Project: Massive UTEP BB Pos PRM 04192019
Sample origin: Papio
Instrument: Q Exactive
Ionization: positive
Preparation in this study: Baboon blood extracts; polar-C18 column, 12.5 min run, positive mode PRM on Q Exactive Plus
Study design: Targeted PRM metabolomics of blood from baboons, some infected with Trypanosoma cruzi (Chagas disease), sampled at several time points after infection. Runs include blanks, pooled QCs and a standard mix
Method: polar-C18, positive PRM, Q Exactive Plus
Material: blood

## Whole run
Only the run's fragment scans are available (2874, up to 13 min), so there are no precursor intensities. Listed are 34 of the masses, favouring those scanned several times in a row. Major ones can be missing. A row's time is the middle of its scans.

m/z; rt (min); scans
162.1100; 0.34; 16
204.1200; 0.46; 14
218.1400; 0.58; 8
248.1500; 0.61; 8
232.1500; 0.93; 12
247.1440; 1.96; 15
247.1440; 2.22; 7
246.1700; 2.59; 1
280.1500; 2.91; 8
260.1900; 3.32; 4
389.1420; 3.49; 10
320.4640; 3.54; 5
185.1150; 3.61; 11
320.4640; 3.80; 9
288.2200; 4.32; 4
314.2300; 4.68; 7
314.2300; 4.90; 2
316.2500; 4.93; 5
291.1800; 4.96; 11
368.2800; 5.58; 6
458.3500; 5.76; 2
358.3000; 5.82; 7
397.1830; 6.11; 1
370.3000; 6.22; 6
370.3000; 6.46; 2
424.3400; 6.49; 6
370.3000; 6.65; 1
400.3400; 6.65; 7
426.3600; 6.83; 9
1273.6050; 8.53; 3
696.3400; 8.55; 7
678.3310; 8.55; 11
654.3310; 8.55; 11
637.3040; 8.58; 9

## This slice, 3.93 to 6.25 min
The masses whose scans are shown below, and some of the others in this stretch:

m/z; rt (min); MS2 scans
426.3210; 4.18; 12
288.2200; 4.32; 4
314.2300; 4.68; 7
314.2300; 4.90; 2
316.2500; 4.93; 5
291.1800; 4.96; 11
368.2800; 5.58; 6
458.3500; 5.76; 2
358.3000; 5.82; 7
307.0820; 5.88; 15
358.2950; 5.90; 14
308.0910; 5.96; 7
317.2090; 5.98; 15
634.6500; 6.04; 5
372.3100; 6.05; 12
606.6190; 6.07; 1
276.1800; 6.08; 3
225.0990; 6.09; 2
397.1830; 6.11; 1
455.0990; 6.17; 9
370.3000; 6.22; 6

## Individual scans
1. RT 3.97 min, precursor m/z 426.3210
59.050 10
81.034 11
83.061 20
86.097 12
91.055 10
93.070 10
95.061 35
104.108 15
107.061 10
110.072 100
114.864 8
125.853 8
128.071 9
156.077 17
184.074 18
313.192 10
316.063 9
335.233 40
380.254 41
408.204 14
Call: Fragments with one fitting formula: 104.108 C5H14NO+, 95.061 C5H7N2+, 93.070 C7H9+, 91.055 C7H7+, 86.097 C5H12N+, 83.061 C4H7N2+, 59.050 C3H7O+.

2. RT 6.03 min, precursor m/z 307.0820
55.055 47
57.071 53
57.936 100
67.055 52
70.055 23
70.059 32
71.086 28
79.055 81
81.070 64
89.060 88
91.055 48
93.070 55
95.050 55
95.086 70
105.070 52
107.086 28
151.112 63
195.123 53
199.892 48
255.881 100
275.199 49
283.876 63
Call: Tentative composition C15H15O7+. The call may need more than this one scan.
Peak assignments:
  m/z 107.086 C8H11+
  m/z 105.070 C8H9+
  m/z 95.086 C7H11+
  m/z 95.050 C6H7O+
  m/z 93.070 C7H9+
  m/z 91.055 C7H7+
  m/z 89.060 C4H9O2+
  m/z 81.070 C6H9+
  m/z 79.055 C6H7+
  m/z 67.055 C5H7+
  m/z 57.071 C4H9+
  m/z 55.055 C4H7+

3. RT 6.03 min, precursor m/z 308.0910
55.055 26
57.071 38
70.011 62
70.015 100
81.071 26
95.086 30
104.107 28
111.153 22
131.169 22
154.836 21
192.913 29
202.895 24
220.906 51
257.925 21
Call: Tentative composition C16H15NNaO4+. Another ion of the same compound would help confirm this. Much of the strong signal is not assigned to this ion.

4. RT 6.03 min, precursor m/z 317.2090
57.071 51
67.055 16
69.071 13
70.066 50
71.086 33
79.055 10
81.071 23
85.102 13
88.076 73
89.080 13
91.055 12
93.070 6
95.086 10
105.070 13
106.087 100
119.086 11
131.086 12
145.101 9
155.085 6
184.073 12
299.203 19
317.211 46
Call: Fragments with one fitting formula: 131.086 C10H11+, 119.086 C9H11+, 106.087 C4H12NO2+, 105.070 C8H9+, 95.086 C7H11+, 93.070 C7H9+, 91.055 C7H7+, 88.076 C4H10NO+, 85.102 C6H13+, 81.071 C6H9+, 79.055 C6H7+, 71.086 C5H11+, 70.066 C4H8N+, 69.071 C5H9+, 67.055 C5H7+, 57.071 C4H9+. Possible markers: 70.066 (proline immonium).

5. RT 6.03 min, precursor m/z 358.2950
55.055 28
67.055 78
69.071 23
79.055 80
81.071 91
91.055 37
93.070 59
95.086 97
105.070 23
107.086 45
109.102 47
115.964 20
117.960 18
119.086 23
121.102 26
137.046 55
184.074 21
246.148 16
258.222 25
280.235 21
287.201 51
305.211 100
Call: Composition C20H40NO4+; not identified further. A better scan would help confirm this.
Peak assignments:
  m/z 258.222 C18H28N+
  m/z 121.102 C9H13+
  m/z 119.086 C9H11+
  m/z 109.102 C8H13+
  m/z 107.086 C8H11+
  m/z 105.070 C8H9+
  m/z 95.086 C7H11+
  m/z 93.070 C7H9+
  m/z 91.055 C7H7+
  m/z 81.071 C6H9+
  m/z 79.055 C6H7+
  m/z 69.071 C5H9+
  m/z 67.055 C5H7+
  m/z 55.055 C4H7+

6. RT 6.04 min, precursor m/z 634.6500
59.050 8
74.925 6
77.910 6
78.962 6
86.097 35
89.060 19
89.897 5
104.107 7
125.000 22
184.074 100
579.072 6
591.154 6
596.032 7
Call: Fragments with one fitting formula: 104.107 C5H14NO+, 89.060 C4H9O2+, 86.097 C5H12N+, 59.050 C3H7O+. Possible markers: 89.060 (polyethylene glycol unit).

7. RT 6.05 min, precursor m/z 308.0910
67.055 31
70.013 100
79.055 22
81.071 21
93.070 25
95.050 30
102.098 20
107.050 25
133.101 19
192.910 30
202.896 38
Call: Tentative composition C16H15NNaO4+. Another ion of the same compound would help confirm this.

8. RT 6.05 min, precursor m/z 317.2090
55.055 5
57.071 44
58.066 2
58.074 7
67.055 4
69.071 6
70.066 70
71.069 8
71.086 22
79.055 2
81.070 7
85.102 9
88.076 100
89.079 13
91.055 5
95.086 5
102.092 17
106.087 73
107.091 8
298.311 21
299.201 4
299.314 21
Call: Candidate ion formulas, none certain: C15H29N2O5+ 0.51. The first would be C15H28N2O5 as [M+H]+. Under C15H29N2O5+: peaks explained: 106.087 C4H12NO2+, 102.092 C5H12NO+, 95.086 C7H11+, 91.055 C7H7+, 88.076 C4H10NO+, 85.102 C6H13+, 81.070 C6H9+, 71.086 C5H11+, 70.066 C4H8N+, 69.071 C5H9+, 67.055 C5H7+, 57.071 C4H9+, 55.055 C4H7+.

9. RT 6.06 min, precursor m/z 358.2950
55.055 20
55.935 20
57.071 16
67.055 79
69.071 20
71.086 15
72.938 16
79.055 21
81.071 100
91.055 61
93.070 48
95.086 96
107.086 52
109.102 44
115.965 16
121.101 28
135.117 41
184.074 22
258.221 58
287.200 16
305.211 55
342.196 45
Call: Composition C20H40NO4+; not identified further. A better scan would help confirm this.
Peak assignments:
  m/z 258.221 C18H28N+
  m/z 135.117 C10H15+
  m/z 121.101 C9H13+
  m/z 109.102 C8H13+
  m/z 107.086 C8H11+
  m/z 95.086 C7H11+
  m/z 93.070 C7H9+
  m/z 91.055 C7H7+
  m/z 81.071 C6H9+
  m/z 79.055 C6H7+
  m/z 71.086 C5H11+
  m/z 69.071 C5H9+
  m/z 67.055 C5H7+
  m/z 57.071 C4H9+
  m/z 55.055 C4H7+

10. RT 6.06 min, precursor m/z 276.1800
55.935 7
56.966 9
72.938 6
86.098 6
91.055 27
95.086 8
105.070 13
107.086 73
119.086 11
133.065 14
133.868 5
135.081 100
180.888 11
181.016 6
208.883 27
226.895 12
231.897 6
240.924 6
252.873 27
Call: Tentative composition C13H26NO5+.
Peak assignments:
  m/z 135.081 C9H11O+
  m/z 133.065 C9H9O+
  m/z 119.086 C9H11+
  m/z 107.086 C8H11+
  m/z 105.070 C8H9+
  m/z 95.086 C7H11+
  m/z 91.055 C7H7+
  m/z 86.098 C5H12N+

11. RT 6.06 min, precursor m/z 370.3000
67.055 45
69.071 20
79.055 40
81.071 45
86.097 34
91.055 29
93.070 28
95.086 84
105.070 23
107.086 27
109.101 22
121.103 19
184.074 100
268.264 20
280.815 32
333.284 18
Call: Fragments with one fitting formula: 109.101 C8H13+, 107.086 C8H11+, 105.070 C8H9+, 95.086 C7H11+, 93.070 C7H9+, 91.055 C7H7+, 86.097 C5H12N+, 81.071 C6H9+, 79.055 C6H7+, 69.071 C5H9+, 67.055 C5H7+. Possible markers: 91.055 (benzyl or tropylium).

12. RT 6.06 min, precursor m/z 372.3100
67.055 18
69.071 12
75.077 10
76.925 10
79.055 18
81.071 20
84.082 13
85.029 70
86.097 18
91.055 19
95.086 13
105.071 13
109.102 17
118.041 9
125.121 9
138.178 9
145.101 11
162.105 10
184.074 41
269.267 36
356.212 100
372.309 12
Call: Fragments with one fitting formula: 109.102 C8H13+, 105.071 C8H9+, 95.086 C7H11+, 91.055 C7H7+, 86.097 C5H12N+, 85.029 C4H5O2+, 84.082 C5H10N+, 81.071 C6H9+, 79.055 C6H7+, 69.071 C5H9+, 67.055 C5H7+. Possible markers: 91.055 (benzyl or tropylium).

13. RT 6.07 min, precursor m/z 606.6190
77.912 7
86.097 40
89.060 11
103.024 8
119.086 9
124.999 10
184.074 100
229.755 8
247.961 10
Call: Fragments with one fitting formula: 119.086 C9H11+, 89.060 C4H9O2+, 86.097 C5H12N+.

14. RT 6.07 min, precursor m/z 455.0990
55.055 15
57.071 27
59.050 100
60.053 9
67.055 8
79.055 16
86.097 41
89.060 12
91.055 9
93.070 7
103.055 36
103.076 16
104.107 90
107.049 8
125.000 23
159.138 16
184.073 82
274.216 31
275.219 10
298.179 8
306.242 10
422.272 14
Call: Fragments with one fitting formula: 104.107 C5H14NO+, 103.055 C8H7+, 93.070 C7H9+, 91.055 C7H7+, 89.060 C4H9O2+, 86.097 C5H12N+, 79.055 C6H7+, 67.055 C5H7+, 59.050 C3H7O+, 57.071 C4H9+, 55.055 C4H7+. Possible markers: 104.107 (choline).

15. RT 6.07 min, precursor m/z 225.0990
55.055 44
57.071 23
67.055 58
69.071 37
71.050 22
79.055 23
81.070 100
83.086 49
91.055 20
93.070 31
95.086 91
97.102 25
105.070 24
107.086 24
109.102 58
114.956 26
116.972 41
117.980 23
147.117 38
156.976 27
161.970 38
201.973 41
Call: Likely inorganic or metal-containing ion. A better scan would help confirm this.

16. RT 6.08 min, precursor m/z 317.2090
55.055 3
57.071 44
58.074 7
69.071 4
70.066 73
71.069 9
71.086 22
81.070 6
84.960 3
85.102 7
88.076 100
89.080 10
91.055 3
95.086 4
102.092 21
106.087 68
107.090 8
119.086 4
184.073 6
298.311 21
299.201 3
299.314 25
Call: Candidate ion formulas, none certain: C15H29N2O5+ 0.44. Fragments with one fitting formula: 106.087 C4H12NO2+, 88.076 C4H10NO+, 85.102 C6H13+, 81.070 C6H9+, 71.086 C5H11+, 70.066 C4H8N+, 57.071 C4H9+. Possible markers: 70.066 (proline immonium).

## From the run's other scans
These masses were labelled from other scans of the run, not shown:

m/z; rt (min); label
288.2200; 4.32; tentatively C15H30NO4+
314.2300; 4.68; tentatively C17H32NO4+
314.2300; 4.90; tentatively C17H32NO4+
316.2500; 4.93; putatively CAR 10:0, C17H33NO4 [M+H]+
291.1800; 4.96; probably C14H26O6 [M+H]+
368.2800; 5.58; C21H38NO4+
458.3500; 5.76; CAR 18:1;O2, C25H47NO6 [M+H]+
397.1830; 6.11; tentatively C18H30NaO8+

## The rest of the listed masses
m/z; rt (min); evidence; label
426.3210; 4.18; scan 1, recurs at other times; unlabelled (perhaps background, or a peak's tail)
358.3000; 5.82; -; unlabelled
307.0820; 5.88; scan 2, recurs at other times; tentatively C15H15O7+ (perhaps background, or a peak's tail)
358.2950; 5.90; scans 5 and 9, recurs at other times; probably C20H40NO4+ (perhaps background, or a peak's tail)
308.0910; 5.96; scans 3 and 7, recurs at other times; tentatively C16H15NNaO4+ (the spectrum may be mixed) (perhaps background, or a peak's tail)
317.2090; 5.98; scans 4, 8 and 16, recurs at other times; unlabelled (perhaps background, or a peak's tail)
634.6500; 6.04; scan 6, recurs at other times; unlabelled (perhaps background, or a peak's tail)
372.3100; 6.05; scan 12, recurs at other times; unlabelled (perhaps background, or a peak's tail)
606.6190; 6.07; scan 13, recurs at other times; unlabelled (perhaps background, or a peak's tail)
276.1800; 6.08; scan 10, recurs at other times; tentatively C13H26NO5+ (perhaps background, or a peak's tail)
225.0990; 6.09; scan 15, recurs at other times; probably an inorganic or metal-containing ion (perhaps background, or a peak's tail)
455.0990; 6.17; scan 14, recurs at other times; unlabelled (perhaps background, or a peak's tail)
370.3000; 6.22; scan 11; unlabelled